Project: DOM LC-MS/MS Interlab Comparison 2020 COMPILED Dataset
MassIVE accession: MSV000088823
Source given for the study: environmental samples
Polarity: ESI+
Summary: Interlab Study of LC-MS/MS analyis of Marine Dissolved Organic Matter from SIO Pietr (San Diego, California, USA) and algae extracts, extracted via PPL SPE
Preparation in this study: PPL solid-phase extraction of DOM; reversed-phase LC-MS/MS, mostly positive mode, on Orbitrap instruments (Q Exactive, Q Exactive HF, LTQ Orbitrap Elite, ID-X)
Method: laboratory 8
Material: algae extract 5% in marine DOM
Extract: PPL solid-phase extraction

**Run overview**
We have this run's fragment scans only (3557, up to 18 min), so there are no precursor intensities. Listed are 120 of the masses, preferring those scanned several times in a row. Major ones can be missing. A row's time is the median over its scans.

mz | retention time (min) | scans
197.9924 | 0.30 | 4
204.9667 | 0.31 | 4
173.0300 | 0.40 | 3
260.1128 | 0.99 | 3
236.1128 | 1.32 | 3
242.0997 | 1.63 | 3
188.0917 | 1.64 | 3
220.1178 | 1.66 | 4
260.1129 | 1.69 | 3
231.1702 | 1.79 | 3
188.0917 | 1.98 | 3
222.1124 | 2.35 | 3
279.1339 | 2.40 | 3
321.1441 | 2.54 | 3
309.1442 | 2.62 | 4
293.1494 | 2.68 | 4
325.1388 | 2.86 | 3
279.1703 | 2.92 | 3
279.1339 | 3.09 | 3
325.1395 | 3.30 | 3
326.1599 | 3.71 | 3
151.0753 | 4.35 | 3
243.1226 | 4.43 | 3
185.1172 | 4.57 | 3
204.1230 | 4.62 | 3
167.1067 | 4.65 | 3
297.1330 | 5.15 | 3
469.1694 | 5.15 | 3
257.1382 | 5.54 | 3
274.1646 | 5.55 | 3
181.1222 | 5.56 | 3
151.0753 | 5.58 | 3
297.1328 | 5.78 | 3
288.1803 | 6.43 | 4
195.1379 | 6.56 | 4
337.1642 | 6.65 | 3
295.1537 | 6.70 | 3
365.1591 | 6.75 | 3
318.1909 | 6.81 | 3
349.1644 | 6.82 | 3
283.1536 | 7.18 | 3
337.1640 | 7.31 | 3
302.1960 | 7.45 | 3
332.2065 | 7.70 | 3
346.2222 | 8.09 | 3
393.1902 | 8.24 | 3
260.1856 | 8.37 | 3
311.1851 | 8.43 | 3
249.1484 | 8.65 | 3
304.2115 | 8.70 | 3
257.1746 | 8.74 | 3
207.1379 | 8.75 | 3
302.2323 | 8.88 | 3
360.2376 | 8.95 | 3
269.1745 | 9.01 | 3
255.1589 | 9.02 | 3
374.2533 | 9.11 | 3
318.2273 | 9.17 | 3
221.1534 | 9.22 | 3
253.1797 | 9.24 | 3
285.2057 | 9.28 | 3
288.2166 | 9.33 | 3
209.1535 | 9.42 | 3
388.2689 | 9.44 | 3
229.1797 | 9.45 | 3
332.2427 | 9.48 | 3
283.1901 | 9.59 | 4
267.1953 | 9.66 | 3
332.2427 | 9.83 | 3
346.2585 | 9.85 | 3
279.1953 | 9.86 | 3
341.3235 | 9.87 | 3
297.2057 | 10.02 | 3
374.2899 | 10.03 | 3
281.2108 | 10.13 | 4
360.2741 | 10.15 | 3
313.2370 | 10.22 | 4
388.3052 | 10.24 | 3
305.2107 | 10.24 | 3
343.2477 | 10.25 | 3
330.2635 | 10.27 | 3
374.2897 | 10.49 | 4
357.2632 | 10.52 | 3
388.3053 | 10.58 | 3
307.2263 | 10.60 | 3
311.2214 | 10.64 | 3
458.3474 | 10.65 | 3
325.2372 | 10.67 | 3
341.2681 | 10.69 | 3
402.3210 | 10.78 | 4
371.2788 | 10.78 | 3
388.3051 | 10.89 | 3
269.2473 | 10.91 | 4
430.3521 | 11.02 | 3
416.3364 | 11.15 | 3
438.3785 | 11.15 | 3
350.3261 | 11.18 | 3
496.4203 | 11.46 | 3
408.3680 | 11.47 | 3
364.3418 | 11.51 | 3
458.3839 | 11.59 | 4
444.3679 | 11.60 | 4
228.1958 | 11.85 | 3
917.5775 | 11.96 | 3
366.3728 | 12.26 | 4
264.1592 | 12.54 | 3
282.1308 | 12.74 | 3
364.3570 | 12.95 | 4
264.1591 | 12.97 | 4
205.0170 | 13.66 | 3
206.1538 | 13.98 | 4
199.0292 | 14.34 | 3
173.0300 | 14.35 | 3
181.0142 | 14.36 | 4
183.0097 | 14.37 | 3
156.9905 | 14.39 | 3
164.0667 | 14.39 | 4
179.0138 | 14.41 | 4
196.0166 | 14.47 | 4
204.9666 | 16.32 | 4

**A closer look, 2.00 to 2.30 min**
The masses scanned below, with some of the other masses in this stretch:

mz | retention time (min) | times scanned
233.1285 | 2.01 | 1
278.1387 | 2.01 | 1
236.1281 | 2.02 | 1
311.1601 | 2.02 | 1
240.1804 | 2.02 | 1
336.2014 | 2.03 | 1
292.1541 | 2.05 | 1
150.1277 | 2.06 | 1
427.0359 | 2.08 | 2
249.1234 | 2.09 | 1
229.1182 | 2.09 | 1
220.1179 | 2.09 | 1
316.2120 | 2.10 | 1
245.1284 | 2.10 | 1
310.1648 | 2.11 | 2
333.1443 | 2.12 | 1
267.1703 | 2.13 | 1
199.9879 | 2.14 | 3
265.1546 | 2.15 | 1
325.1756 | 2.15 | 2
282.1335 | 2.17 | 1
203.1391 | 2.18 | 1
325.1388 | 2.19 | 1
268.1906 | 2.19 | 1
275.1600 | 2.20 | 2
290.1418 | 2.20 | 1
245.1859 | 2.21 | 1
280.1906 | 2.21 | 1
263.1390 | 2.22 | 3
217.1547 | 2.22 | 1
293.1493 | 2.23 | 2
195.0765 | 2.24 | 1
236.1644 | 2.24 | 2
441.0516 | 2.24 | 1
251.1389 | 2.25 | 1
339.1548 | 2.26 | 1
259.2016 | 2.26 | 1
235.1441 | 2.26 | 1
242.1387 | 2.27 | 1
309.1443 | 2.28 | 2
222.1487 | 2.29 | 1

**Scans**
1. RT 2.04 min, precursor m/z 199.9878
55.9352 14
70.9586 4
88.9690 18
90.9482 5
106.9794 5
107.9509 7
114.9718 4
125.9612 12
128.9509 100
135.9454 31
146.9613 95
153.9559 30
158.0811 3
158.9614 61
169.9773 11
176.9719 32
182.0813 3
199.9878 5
Reads as inorganic or metal-containing ion.

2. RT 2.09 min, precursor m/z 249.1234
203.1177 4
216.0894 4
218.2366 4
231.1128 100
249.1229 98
Ion formula C13H17N2O3+; adduct and structure open.
Peaks: 203.1177 C12H15N2O+ (loss of CH2O2) | 231.1128 C13H15N2O2+ (loss of H2O) | 249.1229 C13H17N2O3+ precursor

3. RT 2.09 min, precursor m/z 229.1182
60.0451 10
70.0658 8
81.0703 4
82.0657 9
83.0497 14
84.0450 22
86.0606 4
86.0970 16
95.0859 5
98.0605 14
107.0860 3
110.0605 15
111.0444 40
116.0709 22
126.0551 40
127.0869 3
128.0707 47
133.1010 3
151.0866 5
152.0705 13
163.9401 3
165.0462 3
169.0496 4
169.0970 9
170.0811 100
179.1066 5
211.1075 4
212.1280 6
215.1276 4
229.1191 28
Tentative composition C10H17N2O4+.
Peaks: 60.0451 C2H6NO+ | 70.0658 C4H8N+ | 82.0657 C5H8N+ | 83.0497 C5H7O+ | 84.0450 C4H6NO+ | 86.0970 C5H12N+ | 95.0859 C7H11+ | 98.0605 C5H8NO+ | 110.0605 C6H8NO+ | 111.0444 C6H7O2+ | 116.0709 C5H10NO2+ | 126.0551 C6H8NO2+ | 128.0707 C6H10NO2+ | 151.0866 C8H11N2O+ (loss of C2H6O3) | 152.0705 C8H10NO2+ (loss of C2H7NO2) | 169.0496 C8H9O4+ (loss of C2H8N2) | 169.0970 C8H13N2O2+ (loss of C2H4O2) | 170.0811 C8H12NO3+ (loss of C2H5NO) | 229.1191 C10H17N2O4+ precursor
Chance of each structure for C10H16N2O4 [M+H]+: 0.16 N,N'-diacetylhexanediamide, CC(=O)NC(=O)CCCCC(=O)NC(C)=O | 0.05 CC(=O)NC1COC2C(NC(C)=O)COC12 | 0.79 not listed

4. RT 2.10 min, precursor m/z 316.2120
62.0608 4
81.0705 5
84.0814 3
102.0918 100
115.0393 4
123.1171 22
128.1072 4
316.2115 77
Likely formula C16H29NO5 ([M+H]+, ion C16H30NO5+). Likely class: Fatty Acyls.
Peaks: 62.0608 C2H8NO+ | 81.0705 C6H9+ | 102.0918 C5H12NO+ | 123.1171 C9H15+ | 316.2115 C16H30NO5+ precursor
Chance of each structure for C16H29NO5 [M+H]+: 0.06 COC(=O)CCC(=O)OCCN1C(C)(C)CC(O)CC1(C)C | 0.03 CC1(C)CC(OC(=O)CCCC(=O)O)CC(C)(C)N1CCO (in silico) | 0.03 COC(=O)CCC(=O)OC1CC(C)(C)N(CCO)C(C)(C)C1 (in silico) | 0.88 not listed

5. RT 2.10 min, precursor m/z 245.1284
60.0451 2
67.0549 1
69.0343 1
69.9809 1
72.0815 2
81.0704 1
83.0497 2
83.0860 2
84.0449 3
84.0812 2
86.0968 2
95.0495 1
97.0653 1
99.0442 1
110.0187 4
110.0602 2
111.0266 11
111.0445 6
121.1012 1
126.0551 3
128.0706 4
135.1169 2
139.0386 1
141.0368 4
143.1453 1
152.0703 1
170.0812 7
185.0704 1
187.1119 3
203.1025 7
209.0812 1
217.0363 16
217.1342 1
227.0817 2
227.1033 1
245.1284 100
Fragments with one fitting formula: 135.1169 C10H15+, 126.0551 C6H8NO2+, 121.1012 C9H13+, 111.0445 C6H7O2+, 110.0602 C6H8NO+, 99.0442 C5H7O2+, 97.0653 C6H9O+, 95.0495 C6H7O+, 86.0968 C5H12N+, 84.0812 C5H10N+, 84.0449 C4H6NO+, 83.0860 C6H11+, 83.0497 C5H7O+, 81.0704 C6H9+, 72.0815 C4H10N+, 67.0549 C5H7+, 60.0451 C2H6NO+. Often a marker: 84.0449 (glutamate or glutamine fragment); isomers are possible. Formula: undetermined. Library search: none.

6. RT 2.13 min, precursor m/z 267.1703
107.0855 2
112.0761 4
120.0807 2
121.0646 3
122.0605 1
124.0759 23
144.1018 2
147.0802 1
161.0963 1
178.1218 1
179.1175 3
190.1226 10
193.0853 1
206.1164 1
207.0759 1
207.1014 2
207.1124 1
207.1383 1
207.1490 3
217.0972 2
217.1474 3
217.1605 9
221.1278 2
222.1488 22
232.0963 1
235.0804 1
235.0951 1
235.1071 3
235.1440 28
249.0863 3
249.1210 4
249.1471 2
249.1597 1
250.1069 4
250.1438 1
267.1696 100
Ion formula C14H23N2O3+; adduct and structure open.
Peaks: 107.0855 C8H11+ | 112.0761 C6H10NO+ | 120.0807 C8H10N+ | 121.0646 C8H9O+ | 124.0759 C7H10NO+ | 144.1018 C7H14NO2+ | 161.0963 C11H13O+ | 179.1175 C10H15N2O+ (loss of C4H8O2) | 190.1226 C12H16NO+ (loss of C2H7NO2) | 207.1014 C12H15O3+ (loss of C2H8N2) | 207.1124 C11H15N2O2+ (loss of C3H8O) | 207.1383 C13H19O2+ (loss of CH4N2O) | 207.1490 C12H19N2O+ (loss of C2H4O2) | 222.1488 C13H20NO2+ (loss of CH3NO) | 235.1440 C13H19N2O2+ (loss of CH4O) | 249.1597 C14H21N2O2+ (loss of H2O) | 267.1696 C14H23N2O3+ precursor

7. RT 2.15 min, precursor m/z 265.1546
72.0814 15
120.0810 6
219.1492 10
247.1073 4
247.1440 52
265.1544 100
Likely formula C14H20N2O3 ([M+H]+, ion C14H21N2O3+). Likely class: Carboxylic acids and derivatives.
Peaks: 72.0814 C4H10N+ | 120.0810 C8H10N+ | 219.1492 C13H19N2O+ (loss of CH2O2) | 247.1440 C14H19N2O2+ (loss of H2O) | 265.1544 C14H21N2O3+ precursor

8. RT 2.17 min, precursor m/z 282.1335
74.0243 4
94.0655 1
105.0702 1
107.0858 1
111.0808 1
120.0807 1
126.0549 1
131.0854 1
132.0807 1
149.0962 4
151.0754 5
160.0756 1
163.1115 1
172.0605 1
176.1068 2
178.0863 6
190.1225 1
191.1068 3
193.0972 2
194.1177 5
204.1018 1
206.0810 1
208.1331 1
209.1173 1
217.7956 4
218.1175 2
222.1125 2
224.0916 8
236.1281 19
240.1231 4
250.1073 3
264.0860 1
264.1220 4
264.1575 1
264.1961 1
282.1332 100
Likely formula C14H19NO5 ([M+H]+, ion C14H20NO5+). Likely class: Carboxylic acids and derivatives.
Peaks: 74.0243 C2H4NO2+ | 94.0655 C6H8N+ | 107.0858 C8H11+ | 111.0808 C7H11O+ | 131.0854 C10H11+ | 132.0807 C9H10N+ | 149.0962 C10H13O+ | 151.0754 C9H11O2+ | 160.0756 C10H10NO+ | 163.1115 C11H15O+ | 172.0605 C7H10NO4+ | 176.1068 C11H14NO+ | 178.0863 C10H12NO2+ | 190.1225 C12H16NO+ (loss of C2H4O4) | 191.1068 C12H15O2+ (loss of C2H5NO3) | 194.1177 C11H16NO2+ (loss of C3H4O3) | 204.1018 C12H14NO2+ (loss of C2H6O3) | 206.0810 C11H12NO3+ (loss of C3H8O2) | 208.1331 C12H18NO2+ (loss of C2H2O3) | 218.1175 C13H16NO2+ (loss of CH2O2 + H2O) | 222.1125 C12H16NO3+ (loss of C2H4O2) | 224.0916 C11H14NO4+ (loss of C3H6O) | 236.1281 C13H18NO3+ (loss of CH2O2) | 240.1231 C12H18NO4+ (loss of C2H2O) | 250.1073 C13H16NO4+ (loss of CH4O) | 282.1332 C14H20NO5+ precursor
Chance of each structure for C14H19NO5 [M+H]+: 0.22 CC(=O)C=CC=C(C)C1CNC(C(=O)O)C1CC(=O)O (in silico) | 0.78 not listed

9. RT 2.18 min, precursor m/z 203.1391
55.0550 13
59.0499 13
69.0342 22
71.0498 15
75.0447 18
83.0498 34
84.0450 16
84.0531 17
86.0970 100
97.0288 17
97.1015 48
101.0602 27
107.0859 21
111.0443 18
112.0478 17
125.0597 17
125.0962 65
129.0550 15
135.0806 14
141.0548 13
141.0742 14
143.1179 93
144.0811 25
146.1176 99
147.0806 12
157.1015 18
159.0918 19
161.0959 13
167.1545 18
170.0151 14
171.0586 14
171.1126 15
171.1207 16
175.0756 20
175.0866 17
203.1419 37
Ion formula C9H19N2O3+; adduct and structure open.
Peaks: 55.0550 C4H7+ | 59.0499 C3H7O+ | 69.0342 C4H5O+ | 71.0498 C4H7O+ | 75.0447 C3H7O2+ | 83.0498 C5H7O+ | 84.0450 C4H6NO+ | 86.0970 C5H12N+ | 97.0288 C5H5O2+ | 97.1015 C7H13+ | 101.0602 C5H9O2+ | 107.0859 C8H11+ | 111.0443 C6H7O2+ | 125.0597 C7H9O2+ | 125.0962 C8H13O+ (loss of CH6N2O2) | 129.0550 C6H9O3+ (loss of C3H10N2) | 143.1179 C7H15N2O+ (loss of C2H4O2) | 146.1176 C7H16NO2+ (loss of C2H3NO) | 171.1126 C8H15N2O2+ (loss of CH4O) | 203.1419 C9H19N2O3+ precursor

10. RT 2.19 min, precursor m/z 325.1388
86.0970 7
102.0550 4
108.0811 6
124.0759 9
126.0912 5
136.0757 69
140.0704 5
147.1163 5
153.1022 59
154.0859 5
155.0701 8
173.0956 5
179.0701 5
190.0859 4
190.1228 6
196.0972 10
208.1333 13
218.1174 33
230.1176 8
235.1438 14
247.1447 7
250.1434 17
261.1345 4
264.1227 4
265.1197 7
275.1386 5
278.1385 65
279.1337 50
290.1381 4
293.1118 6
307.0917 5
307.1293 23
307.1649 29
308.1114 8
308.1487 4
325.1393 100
Ion formula C15H21N2O6+; adduct and structure open.
Peaks: 86.0970 C5H12N+ | 102.0550 C4H8NO2+ | 108.0811 C7H10N+ | 124.0759 C7H10NO+ | 126.0912 C7H12NO+ | 136.0757 C8H10NO+ | 140.0704 C7H10NO2+ | 147.1163 C11H15+ | 153.1022 C8H13N2O+ | 154.0859 C8H12NO2+ | 155.0701 C8H11O3+ | 173.0956 C12H13O+ | 179.0701 C10H11O3+ | 190.0859 C11H12NO2+ | 190.1228 C12H16NO+ | 196.0972 C10H14NO3+ | 208.1333 C12H18NO2+ | 218.1174 C13H16NO2+ | 230.1176 C14H16NO2+ (loss of CH5NO4) | 235.1438 C13H19N2O2+ (loss of C2H2O4) | 247.1447 C14H19N2O2+ (loss of CH2O4) | 250.1434 C14H20NO3+ (loss of CHNO3) | 264.1227 C14H18NO4+ (loss of CH3NO2) | 265.1197 C13H17N2O4+ (loss of C2H4O2) | 279.1337 C14H19N2O4+ (loss of CH2O2) | 307.1293 C15H19N2O5+ (loss of H2O) | 325.1393 C15H21N2O6+ precursor

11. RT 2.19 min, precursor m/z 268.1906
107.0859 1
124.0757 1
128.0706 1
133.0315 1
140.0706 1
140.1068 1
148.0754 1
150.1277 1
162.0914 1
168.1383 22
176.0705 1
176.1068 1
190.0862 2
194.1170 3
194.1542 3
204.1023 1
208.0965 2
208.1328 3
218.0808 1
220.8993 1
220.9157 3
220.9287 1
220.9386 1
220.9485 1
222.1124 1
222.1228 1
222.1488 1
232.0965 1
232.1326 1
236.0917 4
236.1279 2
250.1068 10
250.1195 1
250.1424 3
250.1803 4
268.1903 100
Ion formula C15H26NO3+; adduct and structure open.
Peaks: 140.1068 C8H14NO+ | 150.1277 C10H16N+ | 168.1383 C10H18NO+ | 194.1170 C11H16NO2+ (loss of C4H10O) | 194.1542 C12H20NO+ (loss of C3H6O2) | 208.1328 C12H18NO2+ (loss of C3H8O) | 222.1488 C13H20NO2+ (loss of C2H6O) | 250.1803 C15H24NO2+ (loss of H2O) | 268.1903 C15H26NO3+ precursor

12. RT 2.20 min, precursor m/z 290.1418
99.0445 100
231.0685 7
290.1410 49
Ion formula C13H24NO4S+; adduct and structure open.
Peaks: 99.0445 C5H7O2+ | 231.0685 C10H15O4S+ (loss of C3H9N) | 290.1410 C13H24NO4S+ precursor

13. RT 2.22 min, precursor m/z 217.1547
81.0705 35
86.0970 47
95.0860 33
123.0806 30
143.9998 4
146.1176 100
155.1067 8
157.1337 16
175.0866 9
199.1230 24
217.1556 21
Likely formula C10H20N2O3 ([M+H]+, ion C10H21N2O3+). Likely class: Carboxylic acids and derivatives.
Peaks: 81.0705 C6H9+ | 86.0970 C5H12N+ | 95.0860 C7H11+ | 123.0806 C8H11O+ | 146.1176 C7H16NO2+ (loss of C3H5NO) | 155.1067 C9H15O2+ (loss of CH6N2O) | 157.1337 C8H17N2O+ (loss of C2H4O2) | 217.1556 C10H21N2O3+ precursor

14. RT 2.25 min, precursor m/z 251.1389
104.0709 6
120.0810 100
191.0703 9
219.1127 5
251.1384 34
Ion formula C13H19N2O3+; adduct and structure open. Likely class: Carboxylic acids and derivatives.
Peaks: 104.0709 C4H10NO2+ | 120.0810 C8H10N+ | 191.0703 C11H11O3+ (loss of C2H8N2) | 219.1127 C12H15N2O2+ (loss of CH4O) | 251.1384 C13H19N2O3+ precursor

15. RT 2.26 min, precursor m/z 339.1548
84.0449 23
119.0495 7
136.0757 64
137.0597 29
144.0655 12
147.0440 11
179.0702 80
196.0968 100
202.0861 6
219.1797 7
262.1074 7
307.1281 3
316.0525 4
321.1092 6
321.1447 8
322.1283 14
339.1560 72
Ion formula C16H23N2O6+; adduct and structure open. Likely class: Carboxylic acids and derivatives.
Peaks: 84.0449 C4H6NO+ | 119.0495 C8H7O+ | 136.0757 C8H10NO+ | 137.0597 C8H9O2+ | 144.0655 C6H10NO3+ | 147.0440 C9H7O2+ | 179.0702 C10H11O3+ | 196.0968 C10H14NO3+ | 202.0861 C12H12NO2+ | 262.1074 C14H16NO4+ (loss of C2H7NO2) | 321.1447 C16H21N2O5+ (loss of H2O) | 322.1283 C16H20NO6+ (loss of NH3) | 339.1560 C16H23N2O6+ precursor

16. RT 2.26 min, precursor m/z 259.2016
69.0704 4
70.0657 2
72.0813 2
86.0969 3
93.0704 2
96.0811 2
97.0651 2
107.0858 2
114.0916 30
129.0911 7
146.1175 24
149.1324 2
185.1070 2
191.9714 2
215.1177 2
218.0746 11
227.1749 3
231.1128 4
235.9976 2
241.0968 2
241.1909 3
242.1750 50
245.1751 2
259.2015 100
Likely formula C13H26N2O3 ([M+H]+, ion C13H27N2O3+).
Peaks: 69.0704 C5H9+ | 70.0657 C4H8N+ | 86.0969 C5H12N+ | 96.0811 C6H10N+ | 114.0916 C6H12NO+ | 129.0911 C7H13O2+ | 146.1175 C7H16NO2+ | 241.1909 C13H25N2O2+ (loss of H2O) | 242.1750 C13H24NO3+ (loss of NH3) | 259.2015 C13H27N2O3+ precursor
Chance of each structure for C13H26N2O3 [M+H]+: 0.14 methyl 6-(6-aminohexanoylamino)hexanoate, COC(=O)CCCCCNC(=O)CCCCCN (in silico) | 0.86 not listed

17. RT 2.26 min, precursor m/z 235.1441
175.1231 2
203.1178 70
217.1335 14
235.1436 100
Ion formula C13H19N2O2+; adduct and structure open.
Peaks: 203.1178 C12H15N2O+ (loss of CH4O) | 217.1335 C13H17N2O+ (loss of H2O) | 235.1436 C13H19N2O2+ precursor

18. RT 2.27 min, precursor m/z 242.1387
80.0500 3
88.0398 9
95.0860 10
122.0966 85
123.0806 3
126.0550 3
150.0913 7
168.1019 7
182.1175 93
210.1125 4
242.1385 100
Ion formula C12H20NO4+; adduct and structure open. Likely class: Carboxylic acids and derivatives.
Peaks: 88.0398 C3H6NO2+ | 95.0860 C7H11+ | 122.0966 C8H12N+ | 150.0913 C9H12NO+ (loss of C3H8O3) | 168.1019 C9H14NO2+ (loss of C3H6O2) | 182.1175 C10H16NO2+ (loss of C2H4O2) | 210.1125 C11H16NO3+ (loss of CH4O) | 242.1385 C12H20NO4+ precursor

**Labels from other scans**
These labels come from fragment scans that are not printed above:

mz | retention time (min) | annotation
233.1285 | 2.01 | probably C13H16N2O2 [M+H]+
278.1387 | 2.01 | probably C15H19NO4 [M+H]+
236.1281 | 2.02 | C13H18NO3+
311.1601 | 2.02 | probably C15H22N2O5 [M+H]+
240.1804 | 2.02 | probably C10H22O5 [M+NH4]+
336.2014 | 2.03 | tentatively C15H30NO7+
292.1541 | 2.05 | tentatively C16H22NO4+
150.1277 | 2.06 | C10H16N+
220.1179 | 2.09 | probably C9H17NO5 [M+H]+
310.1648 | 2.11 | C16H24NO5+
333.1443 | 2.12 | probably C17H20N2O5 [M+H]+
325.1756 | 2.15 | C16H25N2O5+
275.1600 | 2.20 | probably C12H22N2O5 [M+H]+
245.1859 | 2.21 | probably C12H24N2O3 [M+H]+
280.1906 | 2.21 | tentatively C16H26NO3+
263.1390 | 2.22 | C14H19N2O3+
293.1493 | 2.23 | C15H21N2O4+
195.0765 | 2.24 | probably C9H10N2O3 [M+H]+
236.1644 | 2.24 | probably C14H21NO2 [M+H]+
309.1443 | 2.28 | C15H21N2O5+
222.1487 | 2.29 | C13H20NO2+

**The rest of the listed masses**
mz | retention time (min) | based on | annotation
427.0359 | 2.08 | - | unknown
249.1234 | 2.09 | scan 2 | C13H17N2O3+
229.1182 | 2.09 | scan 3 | tentatively C10H17N2O4+
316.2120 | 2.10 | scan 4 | probably C16H29NO5 [M+H]+
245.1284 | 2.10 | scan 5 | unknown
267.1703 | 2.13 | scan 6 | C14H23N2O3+
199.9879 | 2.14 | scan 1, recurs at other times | probably an inorganic or metal-containing ion (perhaps background, or a peak's tail)
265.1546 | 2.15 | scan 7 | probably C14H20N2O3 [M+H]+
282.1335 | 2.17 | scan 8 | probably C14H19NO5 [M+H]+
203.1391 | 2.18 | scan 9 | C9H19N2O3+
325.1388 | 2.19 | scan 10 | C15H21N2O6+
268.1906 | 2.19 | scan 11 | C15H26NO3+
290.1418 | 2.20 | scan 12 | C13H24NO4S+
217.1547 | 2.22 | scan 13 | probably C10H20N2O3 [M+H]+
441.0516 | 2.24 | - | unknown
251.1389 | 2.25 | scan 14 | C13H19N2O3+
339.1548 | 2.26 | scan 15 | C16H23N2O6+
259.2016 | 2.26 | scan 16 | probably C13H26N2O3 [M+H]+
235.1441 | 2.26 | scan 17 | C13H19N2O2+
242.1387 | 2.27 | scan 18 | C12H20NO4+